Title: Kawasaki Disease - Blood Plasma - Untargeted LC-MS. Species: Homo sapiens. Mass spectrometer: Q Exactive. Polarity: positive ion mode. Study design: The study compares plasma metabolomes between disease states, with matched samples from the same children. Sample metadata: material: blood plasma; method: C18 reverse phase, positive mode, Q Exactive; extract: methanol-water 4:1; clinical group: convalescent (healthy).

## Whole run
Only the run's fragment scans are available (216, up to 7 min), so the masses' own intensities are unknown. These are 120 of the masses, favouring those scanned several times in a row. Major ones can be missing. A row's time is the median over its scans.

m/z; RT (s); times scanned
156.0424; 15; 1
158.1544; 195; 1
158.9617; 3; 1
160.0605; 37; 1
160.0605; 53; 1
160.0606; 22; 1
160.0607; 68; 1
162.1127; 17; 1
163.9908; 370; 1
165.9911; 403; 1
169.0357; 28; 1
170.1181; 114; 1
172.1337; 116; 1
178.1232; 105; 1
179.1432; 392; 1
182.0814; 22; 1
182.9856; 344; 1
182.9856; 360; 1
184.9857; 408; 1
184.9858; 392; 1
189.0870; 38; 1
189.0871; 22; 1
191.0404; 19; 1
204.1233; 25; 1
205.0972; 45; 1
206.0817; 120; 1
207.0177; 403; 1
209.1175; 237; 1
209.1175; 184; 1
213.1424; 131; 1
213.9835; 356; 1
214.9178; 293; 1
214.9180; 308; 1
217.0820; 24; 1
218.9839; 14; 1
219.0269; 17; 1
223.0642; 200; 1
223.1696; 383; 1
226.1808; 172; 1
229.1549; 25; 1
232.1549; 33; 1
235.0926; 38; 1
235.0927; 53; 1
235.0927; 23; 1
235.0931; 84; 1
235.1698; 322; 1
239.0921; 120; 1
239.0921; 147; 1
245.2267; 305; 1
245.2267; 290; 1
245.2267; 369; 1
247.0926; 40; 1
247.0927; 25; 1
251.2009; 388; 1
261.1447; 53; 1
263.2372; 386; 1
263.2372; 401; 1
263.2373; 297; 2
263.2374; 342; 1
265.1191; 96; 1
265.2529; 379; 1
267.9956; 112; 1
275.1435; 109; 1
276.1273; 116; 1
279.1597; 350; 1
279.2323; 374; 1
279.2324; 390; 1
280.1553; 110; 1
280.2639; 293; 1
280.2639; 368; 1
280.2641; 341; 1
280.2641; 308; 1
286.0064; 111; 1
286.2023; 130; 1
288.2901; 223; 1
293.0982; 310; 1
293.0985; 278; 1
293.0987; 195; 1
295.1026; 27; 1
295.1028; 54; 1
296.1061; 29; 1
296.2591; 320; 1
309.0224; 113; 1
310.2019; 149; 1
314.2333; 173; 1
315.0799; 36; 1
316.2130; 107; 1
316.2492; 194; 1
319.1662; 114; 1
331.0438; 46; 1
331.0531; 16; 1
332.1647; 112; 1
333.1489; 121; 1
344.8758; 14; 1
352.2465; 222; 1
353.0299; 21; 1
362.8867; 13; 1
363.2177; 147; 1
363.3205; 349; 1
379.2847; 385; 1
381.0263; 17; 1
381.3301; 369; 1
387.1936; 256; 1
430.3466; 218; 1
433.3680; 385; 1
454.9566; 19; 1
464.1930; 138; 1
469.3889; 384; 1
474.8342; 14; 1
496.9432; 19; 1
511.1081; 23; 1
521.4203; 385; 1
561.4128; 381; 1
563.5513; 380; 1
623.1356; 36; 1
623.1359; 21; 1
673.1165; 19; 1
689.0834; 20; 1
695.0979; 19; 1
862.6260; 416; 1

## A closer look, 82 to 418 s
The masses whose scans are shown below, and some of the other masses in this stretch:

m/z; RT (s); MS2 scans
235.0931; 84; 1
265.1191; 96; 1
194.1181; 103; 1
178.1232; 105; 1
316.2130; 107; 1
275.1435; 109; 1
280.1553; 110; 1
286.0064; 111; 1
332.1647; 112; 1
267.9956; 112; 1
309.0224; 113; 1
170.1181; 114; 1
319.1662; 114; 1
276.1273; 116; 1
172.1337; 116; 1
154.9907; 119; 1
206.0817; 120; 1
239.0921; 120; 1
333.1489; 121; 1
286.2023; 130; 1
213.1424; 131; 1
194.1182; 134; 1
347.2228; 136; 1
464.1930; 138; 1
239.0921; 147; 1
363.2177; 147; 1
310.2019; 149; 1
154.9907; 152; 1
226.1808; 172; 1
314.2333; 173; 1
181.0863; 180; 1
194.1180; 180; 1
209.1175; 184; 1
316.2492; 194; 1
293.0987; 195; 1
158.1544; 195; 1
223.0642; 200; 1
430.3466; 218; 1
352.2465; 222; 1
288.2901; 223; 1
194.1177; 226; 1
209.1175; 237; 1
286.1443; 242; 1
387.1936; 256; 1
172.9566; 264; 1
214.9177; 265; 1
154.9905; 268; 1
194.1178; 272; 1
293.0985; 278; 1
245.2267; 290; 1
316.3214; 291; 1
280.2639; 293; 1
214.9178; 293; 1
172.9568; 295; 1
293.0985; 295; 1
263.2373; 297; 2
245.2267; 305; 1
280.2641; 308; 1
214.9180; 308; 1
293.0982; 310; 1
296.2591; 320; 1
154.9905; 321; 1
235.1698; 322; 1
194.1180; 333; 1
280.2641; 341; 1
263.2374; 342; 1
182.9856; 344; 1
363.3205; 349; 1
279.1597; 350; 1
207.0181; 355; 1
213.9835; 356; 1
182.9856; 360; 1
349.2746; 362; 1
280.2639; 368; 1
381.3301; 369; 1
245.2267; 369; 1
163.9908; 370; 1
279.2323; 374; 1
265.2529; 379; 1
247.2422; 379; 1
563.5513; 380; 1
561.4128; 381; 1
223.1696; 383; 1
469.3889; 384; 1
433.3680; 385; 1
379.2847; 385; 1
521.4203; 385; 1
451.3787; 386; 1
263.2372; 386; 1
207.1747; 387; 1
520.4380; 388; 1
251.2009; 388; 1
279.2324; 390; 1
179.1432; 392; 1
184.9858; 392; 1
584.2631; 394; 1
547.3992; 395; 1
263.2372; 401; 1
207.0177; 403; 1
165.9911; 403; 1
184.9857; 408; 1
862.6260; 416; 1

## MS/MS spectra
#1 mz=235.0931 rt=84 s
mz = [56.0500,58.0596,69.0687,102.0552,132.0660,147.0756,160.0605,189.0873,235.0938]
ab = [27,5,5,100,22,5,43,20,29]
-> Likely Ethylenediaminetriacetic acid, O=C(O)CNCCN(CC(=O)O)CC(=O)O (C8H14N2O6, [M+H]+). Class: Carboxylic acids and derivatives.
Possible structures for C8H14N2O6 [M+H]+ (probability):
Ethylenediaminetriacetic acid, O=C(O)CNCCN(CC(=O)O)CC(=O)O 0.70
not listed 0.30
Peaks:
235.0938 C8H15N2O6+ (precursor)
189.0873 C7H13N2O4+ loss of CH2O2
160.0605 C6H10NO4+ (piece *CCN(CC(=O)O)CC(=O)O)
132.0660 C5H10NO3+ loss of C3H5NO3
102.0552 C4H8NO2+ (piece *CCNCC(=O)O)
56.0500 C3H6N+ loss of C5H9NO6

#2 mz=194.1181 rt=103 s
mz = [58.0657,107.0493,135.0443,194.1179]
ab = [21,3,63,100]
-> [M]+ of C11H16NO2; best candidate, uncertain: (4-carboxyphenyl)methyl-trimethylazanium, C[N+](C)(C)Cc1ccc(C(=O)O)cc1.
Possible structures for C11H16NO2 [M]+ (probability):
(4-carboxyphenyl)methyl-trimethylazanium, C[N+](C)(C)Cc1ccc(C(=O)O)cc1 0.58
(3-carboxyphenyl)methyl-trimethylazanium, C[N+](C)(C)Cc1cccc(C(=O)O)c1 0.06
not listed 0.36
Peaks:
194.1179 C11H16NO2+ (precursor)
135.0443 C8H7O2+ loss of C3H9N
107.0493 C7H7O+ loss of C4H9NO
58.0657 C3H8N+ loss of C8H8O2

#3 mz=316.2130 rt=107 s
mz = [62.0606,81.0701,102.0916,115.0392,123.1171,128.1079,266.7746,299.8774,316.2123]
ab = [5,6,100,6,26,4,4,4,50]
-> Likely formula C16H29NO5 ([M+H]+, ion C16H30NO5+). Class: Fatty Acyls.
Possible structures for C16H29NO5 [M+H]+ (probability):
COC(=O)CCC(=O)OCCN1C(C)(C)CC(O)CC1(C)C 0.11
CC1(C)CC(OC(=O)CCCC(=O)O)CC(C)(C)N1CCO (in silico) 0.03
COC(=O)CCC(=O)OC1CC(C)(C)N(CCO)C(C)(C)C1 (in silico) 0.03
not listed 0.83
Peaks:
316.2123 C16H30NO5+ (precursor)
128.1079 C7H14NO+ loss of C9H16O4
123.1171 C9H15+ loss of C7H15NO5
115.0392 C5H7O3+
102.0916 C5H12NO+
81.0701 C6H9+
62.0606 C2H8NO+

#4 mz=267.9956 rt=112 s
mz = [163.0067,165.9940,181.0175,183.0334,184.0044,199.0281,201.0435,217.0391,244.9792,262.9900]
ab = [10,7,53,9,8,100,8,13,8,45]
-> Reads as metal adduct ion.

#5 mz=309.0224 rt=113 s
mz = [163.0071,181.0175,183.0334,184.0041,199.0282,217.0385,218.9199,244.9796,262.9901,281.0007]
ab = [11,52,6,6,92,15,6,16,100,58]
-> Likely calcium adduct ion: CaC11H13N2O4S+.

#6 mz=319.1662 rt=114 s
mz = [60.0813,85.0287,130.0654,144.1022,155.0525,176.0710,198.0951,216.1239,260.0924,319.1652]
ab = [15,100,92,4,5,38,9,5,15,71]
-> [M+H]+ of C17H22N2O4; best candidate, uncertain: C[N+](C)(C)CC(CC(=O)[O-])OC(=O)Cc1c[nH]c2ccccc12. Class: Indoles and derivatives.
Possible structures for C17H22N2O4 [M+H]+ (probability):
C[N+](C)(C)CC(CC(=O)[O-])OC(=O)Cc1c[nH]c2ccccc12 0.61
not listed 0.39
Peaks:
319.1652 C17H23N2O4+ (precursor)
260.0924 C14H14NO4+ loss of C3H9N
216.1239 C10H18NO4+ loss of C7H5N
176.0710 C10H10NO2+ loss of C7H13NO2
144.1022 C7H14NO2+ loss of C10H9NO2
130.0654 C9H8N+ loss of C8H15NO4
85.0287 C4H5O2+
60.0813 C3H10N+

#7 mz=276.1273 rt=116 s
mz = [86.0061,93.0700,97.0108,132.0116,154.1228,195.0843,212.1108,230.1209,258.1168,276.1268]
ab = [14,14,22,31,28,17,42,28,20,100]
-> [M+H]+ of C12H21NO4S; best candidate, uncertain: 2-(7-carboxyheptyl)-1,3-thiazolidine-4-carboxylic acid, O=C(O)CCCCCCCC1NC(C(=O)O)CS1. Class: Carboxylic acids and derivatives.
Possible structures for C12H21NO4S [M+H]+ (probability):
2-(7-carboxyheptyl)-1,3-thiazolidine-4-carboxylic acid, O=C(O)CCCCCCCC1NC(C(=O)O)CS1 0.68
not listed 0.32
Peaks:
276.1268 C12H22NO4S+ (precursor)
258.1168 C12H20NO3S+ loss of H2O
230.1209 C11H20NO2S+ loss of CH2O2
212.1108 C11H18NOS+ loss of CH2O2 + H2O
195.0843 C11H15OS+
154.1228 C9H16NO+ loss of C3H6O3S
132.0116 C4H6NO2S+ loss of C8H16O2
97.0108 C5H5S+ loss of C7H17NO4
93.0700 C7H9+ loss of C5H13NO4S
86.0061 C3H4NS+ loss of C9H18O4

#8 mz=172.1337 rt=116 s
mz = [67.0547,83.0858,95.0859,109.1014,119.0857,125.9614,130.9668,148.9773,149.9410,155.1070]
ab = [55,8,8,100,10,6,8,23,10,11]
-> Likely formula C9H14O2 ([M+NH4]+, ion C9H18NO2+).
Peaks:
155.1070 C9H15O2+ loss of NH3
119.0857 C9H11+ loss of 2 H2O + NH3
109.1014 C8H13+ loss of CH5NO2
95.0859 C7H11+ loss of C2H7NO2
83.0858 C6H11+ loss of C3H7NO2
67.0547 C5H7+ loss of C4H11NO2

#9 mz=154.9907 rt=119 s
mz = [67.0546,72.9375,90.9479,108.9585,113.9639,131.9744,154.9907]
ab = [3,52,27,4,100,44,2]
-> Reads as inorganic or metal-containing ion.

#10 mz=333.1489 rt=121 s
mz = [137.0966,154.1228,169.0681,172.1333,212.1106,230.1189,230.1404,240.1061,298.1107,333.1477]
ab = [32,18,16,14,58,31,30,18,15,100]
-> Likely formula C14H24N2O5S ([M+H]+, ion C14H25N2O5S+).
Possible structures for C14H24N2O5S [M+H]+ (probability):
O=C(O)CCCCCCCC1NC(C(=O)NCC(=O)O)CS1 (in silico) 0.17
not listed 0.83
Peaks:
333.1477 C14H25N2O5S+ (precursor)
298.1107 C14H20NO4S+ loss of H2O + NH3
240.1061 C12H18NO2S+ loss of C2H7NO3
230.1404 C11H20NO4+ loss of C3H5NOS
230.1189 C14H16NO2+
212.1106 C11H18NOS+ loss of C3H7NO4
172.1333 C9H18NO2+ loss of C5H7NO3S
169.0681 C9H13OS+ loss of C5H12N2O4
154.1228 C9H16NO+ loss of C5H9NO4S
137.0966 C9H13O+ loss of C5H12N2O4S

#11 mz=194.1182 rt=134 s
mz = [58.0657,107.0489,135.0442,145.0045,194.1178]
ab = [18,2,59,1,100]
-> [M]+ of C11H16NO2; best candidate, uncertain: (4-carboxyphenyl)methyl-trimethylazanium, C[N+](C)(C)Cc1ccc(C(=O)O)cc1.
Possible structures for C11H16NO2 [M]+ (probability):
(4-carboxyphenyl)methyl-trimethylazanium, C[N+](C)(C)Cc1ccc(C(=O)O)cc1 0.58
(3-carboxyphenyl)methyl-trimethylazanium, C[N+](C)(C)Cc1cccc(C(=O)O)c1 0.06
not listed 0.36
Peaks:
194.1178 C11H16NO2+ (precursor)
135.0442 C8H7O2+ loss of C3H9N
58.0657 C3H8N+ loss of C8H8O2

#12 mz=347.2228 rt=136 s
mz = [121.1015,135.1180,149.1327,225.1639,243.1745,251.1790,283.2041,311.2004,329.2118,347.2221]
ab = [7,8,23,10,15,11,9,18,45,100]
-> The ion is C21H31O4+.
Peaks:
347.2221 C21H31O4+ (precursor)
329.2118 C21H29O3+ loss of H2O
311.2004 C21H27O2+ loss of 2 H2O
251.1790 C19H23+
243.1745 C17H23O+ loss of C4H8O3
225.1639 C17H21+ loss of C4H10O4
149.1327 C11H17+ loss of C10H14O4
135.1180 C10H15+
121.1015 C9H13+

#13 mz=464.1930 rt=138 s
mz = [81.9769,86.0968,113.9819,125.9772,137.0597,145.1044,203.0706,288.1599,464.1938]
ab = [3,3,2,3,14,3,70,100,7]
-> Likely formula C23H29NO9 ([M+H]+, ion C23H30NO9+).
Possible structures for C23H29NO9 [M+H]+ (probability):
COc1cc(C=CC=CC(=O)N2CCCCC2)ccc1OC1OC(C(=O)O)C(O)C(O)C1O (in silico) 0.21
COc1ccc(C=CC=CC(=O)N2CCCCC2)cc1OC1OC(C(=O)O)C(O)C(O)C1O (in silico) 0.03
not listed 0.76
Peaks:
464.1938 C23H30NO9+ (precursor)
288.1599 C17H22NO3+ loss of C6H8O6
203.0706 C12H11O3+
137.0597 C8H9O2+

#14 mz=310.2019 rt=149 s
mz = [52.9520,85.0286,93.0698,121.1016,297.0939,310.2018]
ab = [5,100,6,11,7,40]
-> The ion is C17H28NO4+. Class: Fatty Acyls.
Peaks:
310.2018 C17H28NO4+ (precursor)
121.1016 C9H13+ loss of C8H15NO4
93.0698 C7H9+
85.0286 C4H5O2+

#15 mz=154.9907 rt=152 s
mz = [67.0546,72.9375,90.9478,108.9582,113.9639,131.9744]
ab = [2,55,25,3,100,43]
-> Reads as inorganic or metal-containing ion.

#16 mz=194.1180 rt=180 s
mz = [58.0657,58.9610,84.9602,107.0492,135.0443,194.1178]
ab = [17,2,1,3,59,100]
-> [M]+ of C11H16NO2; best candidate, uncertain: (4-carboxyphenyl)methyl-trimethylazanium, C[N+](C)(C)Cc1ccc(C(=O)O)cc1.
Possible structures for C11H16NO2 [M]+ (probability):
(4-carboxyphenyl)methyl-trimethylazanium, C[N+](C)(C)Cc1ccc(C(=O)O)cc1 0.58
(3-carboxyphenyl)methyl-trimethylazanium, C[N+](C)(C)Cc1cccc(C(=O)O)c1 0.06
not listed 0.36
Peaks:
194.1178 C11H16NO2+ (precursor)
135.0443 C8H7O2+ loss of C3H9N
107.0492 C7H7O+ loss of C4H9NO
58.0657 C3H8N+ loss of C8H8O2

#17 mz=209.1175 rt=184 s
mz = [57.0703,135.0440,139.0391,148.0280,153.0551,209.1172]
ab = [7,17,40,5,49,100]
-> Likely formula C12H16O3 ([M+H]+, ion C12H17O3+).
Peaks:
209.1172 C12H17O3+ (precursor)
153.0551 C8H9O3+ loss of C4H8
139.0391 C7H7O3+ loss of C5H10
135.0440 C8H7O2+ loss of C4H10O
57.0703 C4H9+ loss of C8H8O3

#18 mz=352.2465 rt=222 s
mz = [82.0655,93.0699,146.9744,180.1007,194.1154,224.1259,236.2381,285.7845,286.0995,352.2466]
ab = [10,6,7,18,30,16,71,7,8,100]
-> Best ion formula, uncertain: C18H35NNaO4+.
Peaks:
352.2466 C18H35NNaO4+ (precursor)
236.2381 C16H30N+ loss of C2H5NaO4
224.1259 C10H19NNaO3+ loss of C8H16O
194.1154 C9H17NNaO2+ loss of C9H18O2
180.1007 C8H15NNaO2+ loss of C10H20O2
93.0699 C7H9+
82.0655 C5H8N+

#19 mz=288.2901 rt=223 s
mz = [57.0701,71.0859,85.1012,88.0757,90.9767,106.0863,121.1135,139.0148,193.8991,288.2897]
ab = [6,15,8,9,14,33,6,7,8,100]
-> The ion is C17H38NO2+.
Peaks:
288.2897 C17H38NO2+ (precursor)
106.0863 C4H12NO2+ loss of C13H26
88.0757 C4H10NO+
85.1012 C6H13+
71.0859 C5H11+
57.0701 C4H9+

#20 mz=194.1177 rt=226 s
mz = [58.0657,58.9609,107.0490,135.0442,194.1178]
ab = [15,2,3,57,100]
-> [M]+ of C11H16NO2; best candidate, uncertain: (4-carboxyphenyl)methyl-trimethylazanium, C[N+](C)(C)Cc1ccc(C(=O)O)cc1.
Possible structures for C11H16NO2 [M]+ (probability):
(4-carboxyphenyl)methyl-trimethylazanium, C[N+](C)(C)Cc1ccc(C(=O)O)cc1 0.58
(3-carboxyphenyl)methyl-trimethylazanium, C[N+](C)(C)Cc1cccc(C(=O)O)c1 0.06
not listed 0.36
Peaks:
194.1178 C11H16NO2+ (precursor)
135.0442 C8H7O2+ loss of C3H9N
107.0490 C7H7O+ loss of C4H9NO
58.0657 C3H8N+ loss of C8H8O2

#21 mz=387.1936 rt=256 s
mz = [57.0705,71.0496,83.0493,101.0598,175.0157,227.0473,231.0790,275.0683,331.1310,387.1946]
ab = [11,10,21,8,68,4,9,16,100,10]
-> Best ion formula, uncertain: C21H27N2O5+.
Peaks:
387.1946 C21H27N2O5+ (precursor)
331.1310 C17H19N2O5+ loss of C4H8
275.0683 C13H11N2O5+ loss of C8H16
101.0598 C5H9O2+
83.0493 C5H7O+
71.0496 C4H7O+
57.0705 C4H9+

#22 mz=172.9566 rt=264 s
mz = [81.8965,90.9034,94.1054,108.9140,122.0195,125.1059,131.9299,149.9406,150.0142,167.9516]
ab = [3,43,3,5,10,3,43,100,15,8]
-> Reads as inorganic or metal-containing ion.

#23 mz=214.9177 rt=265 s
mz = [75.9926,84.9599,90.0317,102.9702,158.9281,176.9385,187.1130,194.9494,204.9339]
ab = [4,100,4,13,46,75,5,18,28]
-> Reads as inorganic or metal-containing ion.

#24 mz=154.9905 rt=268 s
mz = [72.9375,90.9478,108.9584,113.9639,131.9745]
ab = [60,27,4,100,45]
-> Reads as inorganic or metal-containing ion.

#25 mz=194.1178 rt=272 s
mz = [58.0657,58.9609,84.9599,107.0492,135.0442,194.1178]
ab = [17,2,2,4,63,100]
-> [M]+ of C11H16NO2; best candidate, uncertain: (4-carboxyphenyl)methyl-trimethylazanium, C[N+](C)(C)Cc1ccc(C(=O)O)cc1.
Possible structures for C11H16NO2 [M]+ (probability):
(4-carboxyphenyl)methyl-trimethylazanium, C[N+](C)(C)Cc1ccc(C(=O)O)cc1 0.58
(3-carboxyphenyl)methyl-trimethylazanium, C[N+](C)(C)Cc1cccc(C(=O)O)c1 0.06
not listed 0.36
Peaks:
194.1178 C11H16NO2+ (precursor)
135.0442 C8H7O2+ loss of C3H9N
107.0492 C7H7O+ loss of C4H9NO
58.0657 C3H8N+ loss of C8H8O2

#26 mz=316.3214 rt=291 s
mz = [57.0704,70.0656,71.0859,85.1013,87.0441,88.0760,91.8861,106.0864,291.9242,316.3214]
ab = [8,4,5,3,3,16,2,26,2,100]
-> The ion is C19H42NO2+.
Peaks:
316.3214 C19H42NO2+ (precursor)
87.0441 C4H7O2+
85.1013 C6H13+
71.0859 C5H11+
57.0704 C4H9+

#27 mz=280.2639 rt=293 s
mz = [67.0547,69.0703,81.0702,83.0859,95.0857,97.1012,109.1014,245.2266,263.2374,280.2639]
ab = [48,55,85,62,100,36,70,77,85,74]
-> A weak lead: FA 18:2 amide, C18H33NO, [M+H]+.
Peaks:
280.2639 C18H34NO+ (precursor)
263.2374 C18H31O+ loss of NH3
245.2266 C18H29+ loss of H2O + NH3
109.1014 C8H13+ loss of C10H21NO
97.1012 C7H13+ loss of C11H21NO
95.0857 C7H11+ loss of C11H23NO
83.0859 C6H11+ loss of C12H23NO
81.0702 C6H9+ loss of C12H25NO
69.0703 C5H9+
67.0547 C5H7+

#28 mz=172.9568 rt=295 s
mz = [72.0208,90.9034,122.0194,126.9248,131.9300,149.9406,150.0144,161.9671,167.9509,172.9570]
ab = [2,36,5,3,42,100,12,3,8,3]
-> Reads as inorganic or metal-containing ion.

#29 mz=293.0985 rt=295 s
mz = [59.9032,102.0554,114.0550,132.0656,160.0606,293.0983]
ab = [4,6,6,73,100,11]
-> [M+H]+ of C10H16N2O8; best candidate, uncertain: EDTA, O=C(O)CN(CCN(CC(=O)O)CC(=O)O)CC(=O)O.
Possible structures for C10H16N2O8 [M+H]+ (probability):
EDTA, O=C(O)CN(CCN(CC(=O)O)CC(=O)O)CC(=O)O 0.64
not listed 0.36
Peaks:
293.0983 C10H17N2O8+ (precursor)
160.0606 C6H10NO4+ loss of C4H7NO4
132.0656 C5H10NO3+ loss of C5H7NO5
114.0550 C5H8NO2+ loss of C5H9NO6
102.0554 C4H8NO2+ loss of C6H9NO6

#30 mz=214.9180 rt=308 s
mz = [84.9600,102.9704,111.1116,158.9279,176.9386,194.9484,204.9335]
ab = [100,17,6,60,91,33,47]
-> Reads as inorganic or metal-containing ion.

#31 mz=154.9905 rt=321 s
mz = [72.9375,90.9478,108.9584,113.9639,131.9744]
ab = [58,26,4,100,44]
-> Reads as inorganic or metal-containing ion.

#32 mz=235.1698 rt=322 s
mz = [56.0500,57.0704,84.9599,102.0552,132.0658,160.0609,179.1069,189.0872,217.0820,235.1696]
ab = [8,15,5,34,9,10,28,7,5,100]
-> Likely formula C15H22O2 ([M+H]+, ion C15H23O2+).

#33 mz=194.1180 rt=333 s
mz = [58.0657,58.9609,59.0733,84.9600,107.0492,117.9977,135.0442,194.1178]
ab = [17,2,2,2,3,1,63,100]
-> [M]+ of C11H16NO2; best candidate, uncertain: (4-carboxyphenyl)methyl-trimethylazanium, C[N+](C)(C)Cc1ccc(C(=O)O)cc1.
Possible structures for C11H16NO2 [M]+ (probability):
(4-carboxyphenyl)methyl-trimethylazanium, C[N+](C)(C)Cc1ccc(C(=O)O)cc1 0.57
(3-carboxyphenyl)methyl-trimethylazanium, C[N+](C)(C)Cc1cccc(C(=O)O)c1 0.06
not listed 0.37
Peaks:
194.1178 C11H16NO2+ (precursor)
135.0442 C8H7O2+ loss of C3H9N
107.0492 C7H7O+ loss of C4H9NO
58.0657 C3H8N+ loss of C8H8O2

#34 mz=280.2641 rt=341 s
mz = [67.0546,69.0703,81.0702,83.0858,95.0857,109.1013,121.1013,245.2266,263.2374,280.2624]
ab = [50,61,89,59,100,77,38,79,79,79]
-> A weak lead: FA 18:2 amide, C18H33NO, [M+H]+.
Peaks:
280.2624 C18H34NO+ (precursor)
263.2374 C18H31O+ loss of NH3
245.2266 C18H29+ loss of H2O + NH3
121.1013 C9H13+ loss of C9H21NO
109.1013 C8H13+ loss of C10H21NO
95.0857 C7H11+ loss of C11H23NO
83.0858 C6H11+ loss of C12H23NO
81.0702 C6H9+ loss of C12H25NO
69.0703 C5H9+
67.0546 C5H7+

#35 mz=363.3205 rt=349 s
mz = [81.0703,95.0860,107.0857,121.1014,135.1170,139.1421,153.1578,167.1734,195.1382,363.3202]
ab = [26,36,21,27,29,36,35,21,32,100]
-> By mass alone: 135.1170 C10H15+, 121.1014 C9H13+, 107.0857 C8H11+, 95.0860 C7H11+, 81.0703 C6H9+. No confident formula. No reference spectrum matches.

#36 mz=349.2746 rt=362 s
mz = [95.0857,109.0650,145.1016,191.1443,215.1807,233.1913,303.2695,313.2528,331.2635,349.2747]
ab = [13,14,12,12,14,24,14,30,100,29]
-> The ion is C22H37O3+.
Possible structures for C22H38O4 [M+H-H2O]+ (probability):
7-[2-(3-hydroxydec-1-enyl)-5-oxocyclopentyl]heptanoic acid, CCCCCCCC(O)C=CC1CCC(=O)C1CCCCCCC(=O)O 0.12
CCCCCC(O)C=CC1CCC(=O)C1CCCCC(C)(C)CC(=O)O 0.08
not listed 0.80
Peaks:
349.2747 C22H37O3+ (precursor)
331.2635 C22H35O2+ loss of H2O
313.2528 C22H33O+ loss of 2 H2O
303.2695 C21H35O+ loss of CH2O2
233.1913 C16H25O+ loss of C6H12O2
215.1807 C16H23+ loss of C6H14O3
191.1443 C13H19O+ loss of C9H18O2
145.1016 C11H13+
109.0650 C7H9O+
95.0857 C7H11+

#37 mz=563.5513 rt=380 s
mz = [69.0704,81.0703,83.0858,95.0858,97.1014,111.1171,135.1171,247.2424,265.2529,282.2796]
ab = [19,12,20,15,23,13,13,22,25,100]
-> The ion is C36H71N2O2+.
Peaks:
282.2796 C18H36NO+
265.2529 C18H33O+
247.2424 C18H31+
135.1171 C10H15+
111.1171 C8H15+
97.1014 C7H13+
95.0858 C7H11+
83.0858 C6H11+
81.0703 C6H9+
69.0704 C5H9+

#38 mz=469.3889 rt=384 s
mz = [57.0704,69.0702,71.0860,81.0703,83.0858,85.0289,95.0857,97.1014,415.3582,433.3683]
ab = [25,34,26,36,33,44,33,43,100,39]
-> Best ion formula, uncertain: C28H53O5+. This ion alone may not settle the call.
Peaks:
433.3683 C28H49O3+ loss of 2 H2O
415.3582 C28H47O2+ loss of 3 H2O
97.1014 C7H13+
95.0857 C7H11+
85.0289 C4H5O2+
83.0858 C6H11+
81.0703 C6H9+
71.0860 C5H11+
69.0702 C5H9+
57.0704 C4H9+

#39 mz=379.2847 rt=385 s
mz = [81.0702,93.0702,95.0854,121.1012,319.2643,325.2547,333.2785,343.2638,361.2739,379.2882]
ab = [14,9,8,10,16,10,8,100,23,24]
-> The ion is C23H39O4+.
Peaks:
379.2882 C23H39O4+ (precursor)
361.2739 C23H37O3+ loss of H2O
343.2638 C23H35O2+ loss of 2 H2O
333.2785 C22H37O2+ loss of CH2O2
325.2547 C23H33O+ loss of 3 H2O
319.2643 C21H35O2+ loss of C2H4O2
121.1012 C9H13+
95.0854 C7H11+
93.0702 C7H9+
81.0702 C6H9+

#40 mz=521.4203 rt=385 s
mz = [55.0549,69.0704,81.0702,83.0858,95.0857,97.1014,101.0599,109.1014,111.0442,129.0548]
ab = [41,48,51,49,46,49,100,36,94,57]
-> Likely formula C32H56O5 ([M+H]+, ion C32H57O5+).
Peaks:
129.0548 C6H9O3+
111.0442 C6H7O2+
109.1014 C8H13+
101.0599 C5H9O2+
97.1014 C7H13+
95.0857 C7H11+
83.0858 C6H11+
81.0702 C6H9+
69.0704 C5H9+
55.0549 C4H7+

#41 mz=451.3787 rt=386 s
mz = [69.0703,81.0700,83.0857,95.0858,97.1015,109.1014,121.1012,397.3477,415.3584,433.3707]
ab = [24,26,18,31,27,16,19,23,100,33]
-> Best ion formula, uncertain: C28H51O4+.
Peaks:
433.3707 C28H49O3+ loss of H2O
415.3584 C28H47O2+ loss of 2 H2O
397.3477 C28H45O+ loss of 3 H2O
121.1012 C9H13+
109.1014 C8H13+
97.1015 C7H13+
95.0858 C7H11+
83.0857 C6H11+
81.0700 C6H9+
69.0703 C5H9+

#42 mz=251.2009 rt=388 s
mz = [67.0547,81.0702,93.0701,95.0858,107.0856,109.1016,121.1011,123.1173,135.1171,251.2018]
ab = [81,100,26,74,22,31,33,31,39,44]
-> The ion is C16H27O2+.
Peaks:
251.2018 C16H27O2+ (precursor)
135.1171 C10H15+ loss of C6H12O2
123.1173 C9H15+ loss of C7H12O2
121.1011 C9H13+ loss of C7H14O2
109.1016 C8H13+ loss of C8H14O2
107.0856 C8H11+ loss of C8H16O2
95.0858 C7H11+ loss of C9H16O2
93.0701 C7H9+ loss of C9H18O2
81.0702 C6H9+ loss of C10H18O2
67.0547 C5H7+ loss of C11H20O2

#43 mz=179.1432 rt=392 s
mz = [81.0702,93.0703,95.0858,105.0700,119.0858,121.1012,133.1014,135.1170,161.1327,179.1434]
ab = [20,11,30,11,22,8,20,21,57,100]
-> The ion is C12H19O+.
Possible structures for C12H18O [M+H]+ (probability):
2-(cyclohexen-1-yl)cyclohexan-1-one, O=C1CCCCC1C1=CCCCC1 0.11
not listed 0.89
Peaks:
179.1434 C12H19O+ (precursor)
161.1327 C12H17+ loss of H2O
135.1170 C10H15+ loss of C2H4O
133.1014 C10H13+ loss of C2H6O
121.1012 C9H13+ loss of C3H6O
119.0858 C9H11+ loss of C3H8O
105.0700 C8H9+ loss of C4H10O
95.0858 C7H11+ loss of C5H8O
93.0703 C7H9+ loss of C5H10O
81.0702 C6H9+ loss of C6H10O

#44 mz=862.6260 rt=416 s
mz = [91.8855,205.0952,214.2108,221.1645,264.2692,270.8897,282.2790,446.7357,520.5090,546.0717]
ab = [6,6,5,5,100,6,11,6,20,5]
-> Likely formula C46H87NO13 ([M+H]+, ion C46H88NO13+). Class: Sphingolipids.
Peaks:
520.5090 C34H66NO2+
282.2790 C18H36NO+
264.2692 C18H34N+

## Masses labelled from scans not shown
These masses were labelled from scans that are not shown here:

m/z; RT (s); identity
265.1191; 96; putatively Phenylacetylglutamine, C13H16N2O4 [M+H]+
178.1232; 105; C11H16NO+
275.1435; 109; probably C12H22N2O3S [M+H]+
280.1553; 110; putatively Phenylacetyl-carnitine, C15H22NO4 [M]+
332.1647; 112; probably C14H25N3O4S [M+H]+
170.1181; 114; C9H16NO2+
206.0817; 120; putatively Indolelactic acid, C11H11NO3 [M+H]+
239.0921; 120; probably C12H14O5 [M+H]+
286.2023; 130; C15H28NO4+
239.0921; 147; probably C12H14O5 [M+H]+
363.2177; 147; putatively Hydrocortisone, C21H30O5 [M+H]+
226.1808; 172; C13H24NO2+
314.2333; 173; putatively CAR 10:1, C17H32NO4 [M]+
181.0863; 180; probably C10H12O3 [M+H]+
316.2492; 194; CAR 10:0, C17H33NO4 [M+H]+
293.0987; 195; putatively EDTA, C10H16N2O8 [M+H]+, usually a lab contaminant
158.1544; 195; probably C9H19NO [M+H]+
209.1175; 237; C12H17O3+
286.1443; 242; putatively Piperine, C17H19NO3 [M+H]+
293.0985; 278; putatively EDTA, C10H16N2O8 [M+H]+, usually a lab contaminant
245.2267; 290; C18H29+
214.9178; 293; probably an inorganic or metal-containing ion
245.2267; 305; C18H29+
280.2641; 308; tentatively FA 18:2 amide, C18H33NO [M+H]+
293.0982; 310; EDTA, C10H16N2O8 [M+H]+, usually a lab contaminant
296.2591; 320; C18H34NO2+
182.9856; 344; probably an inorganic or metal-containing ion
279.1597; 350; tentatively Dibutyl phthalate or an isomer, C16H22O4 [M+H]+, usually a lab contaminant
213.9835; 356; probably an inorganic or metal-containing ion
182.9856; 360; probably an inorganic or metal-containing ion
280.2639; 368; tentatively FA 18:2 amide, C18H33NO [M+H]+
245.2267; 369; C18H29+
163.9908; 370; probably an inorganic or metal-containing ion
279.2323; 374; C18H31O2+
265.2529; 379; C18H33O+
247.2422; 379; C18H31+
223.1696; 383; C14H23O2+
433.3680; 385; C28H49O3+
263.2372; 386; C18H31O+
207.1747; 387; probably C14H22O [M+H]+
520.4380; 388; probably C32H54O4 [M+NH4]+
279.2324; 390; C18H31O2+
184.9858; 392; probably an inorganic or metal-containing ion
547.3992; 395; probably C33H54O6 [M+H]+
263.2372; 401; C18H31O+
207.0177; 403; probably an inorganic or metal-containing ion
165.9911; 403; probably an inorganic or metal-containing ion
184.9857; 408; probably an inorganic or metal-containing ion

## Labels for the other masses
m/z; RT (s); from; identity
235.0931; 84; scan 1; likely Ethylenediaminetriacetic acid, C8H14N2O6 [M+H]+
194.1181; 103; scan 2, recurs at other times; tentatively (4-carboxyphenyl)methyl-trimethylazanium, C11H16NO2 [M]+, usually a lab contaminant (perhaps background, or a peak's tail)
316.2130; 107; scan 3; probably C16H29NO5 [M+H]+
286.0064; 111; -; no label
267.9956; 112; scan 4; probably a metal adduct ion
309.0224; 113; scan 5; probably a calcium adduct ion
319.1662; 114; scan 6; tentatively C[N+](C)(C)CC(CC(=O)[O-])OC(=O)Cc1c[nH]c2ccccc12, C17H22N2O4 [M+H]+
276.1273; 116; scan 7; tentatively 2-(7-carboxyheptyl)-1,3-thiazolidine-4-carboxylic acid, C12H21NO4S [M+H]+
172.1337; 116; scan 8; probably C9H14O2 [M+NH4]+
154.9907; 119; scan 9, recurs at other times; probably an inorganic or metal-containing ion (perhaps background, or a peak's tail)
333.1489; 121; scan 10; probably C14H24N2O5S [M+H]+
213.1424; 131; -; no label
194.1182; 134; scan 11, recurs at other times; tentatively (4-carboxyphenyl)methyl-trimethylazanium, C11H16NO2 [M]+, usually a lab contaminant (perhaps background, or a peak's tail)
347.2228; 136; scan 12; C21H31O4+
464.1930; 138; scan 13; probably C23H29NO9 [M+H]+
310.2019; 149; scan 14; C17H28NO4+
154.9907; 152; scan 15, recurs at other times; probably an inorganic or metal-containing ion (perhaps background, or a peak's tail)
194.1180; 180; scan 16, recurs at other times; tentatively (4-carboxyphenyl)methyl-trimethylazanium, C11H16NO2 [M]+, usually a lab contaminant (perhaps background, or a peak's tail)
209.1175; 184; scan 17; probably C12H16O3 [M+H]+
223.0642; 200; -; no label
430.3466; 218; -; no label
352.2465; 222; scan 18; tentatively C18H35NNaO4+
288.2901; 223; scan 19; C17H38NO2+
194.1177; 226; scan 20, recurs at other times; tentatively (4-carboxyphenyl)methyl-trimethylazanium, C11H16NO2 [M]+, usually a lab contaminant (perhaps background, or a peak's tail)
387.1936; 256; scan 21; tentatively C21H27N2O5+
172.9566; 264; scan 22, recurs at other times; probably an inorganic or metal-containing ion (perhaps background, or a peak's tail)
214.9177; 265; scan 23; probably an inorganic or metal-containing ion
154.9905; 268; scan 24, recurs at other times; probably an inorganic or metal-containing ion (perhaps background, or a peak's tail)
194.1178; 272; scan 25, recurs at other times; tentatively (4-carboxyphenyl)methyl-trimethylazanium, C11H16NO2 [M]+, usually a lab contaminant (perhaps background, or a peak's tail)
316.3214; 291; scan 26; C19H42NO2+
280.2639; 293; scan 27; tentatively FA 18:2 amide, C18H33NO [M+H]+
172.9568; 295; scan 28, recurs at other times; probably an inorganic or metal-containing ion (perhaps background, or a peak's tail)
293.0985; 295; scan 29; tentatively EDTA, C10H16N2O8 [M+H]+, usually a lab contaminant
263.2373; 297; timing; probably [M+H-NH3]+ of the molecule that gives 280.2639 (tentatively FA 18:2 amide)
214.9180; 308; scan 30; probably an inorganic or metal-containing ion
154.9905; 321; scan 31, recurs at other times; probably an inorganic or metal-containing ion (perhaps background, or a peak's tail)
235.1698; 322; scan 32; probably C15H22O2 [M+H]+
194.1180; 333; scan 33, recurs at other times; tentatively (4-carboxyphenyl)methyl-trimethylazanium, C11H16NO2 [M]+, usually a lab contaminant (perhaps background, or a peak's tail)
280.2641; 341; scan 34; tentatively FA 18:2 amide, C18H33NO [M+H]+
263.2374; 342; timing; probably [M+H-NH3]+ of the molecule that gives 280.2641 (tentatively FA 18:2 amide)
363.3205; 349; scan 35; no label
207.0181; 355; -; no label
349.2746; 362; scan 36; C22H37O3+
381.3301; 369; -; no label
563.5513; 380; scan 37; C36H71N2O2+
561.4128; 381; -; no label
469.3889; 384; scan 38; tentatively C28H53O5+
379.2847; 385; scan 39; C23H39O4+
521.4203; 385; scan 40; probably C32H56O5 [M+H]+
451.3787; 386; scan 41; tentatively C28H51O4+
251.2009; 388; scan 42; C16H27O2+
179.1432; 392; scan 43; C12H19O+
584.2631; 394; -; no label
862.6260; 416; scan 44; probably C46H87NO13 [M+H]+

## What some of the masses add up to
- At 293 s, 2 masses probably come from one molecule, tentatively FA 18:2 amide (C18H33NO): 280.2639 [M+H]+ and 263.2373 [M+H-NH3]+.
- At 341 s, 2 masses probably come from one molecule, tentatively FA 18:2 amide (C18H33NO): 280.2641 [M+H]+ and 263.2374 [M+H-NH3]+.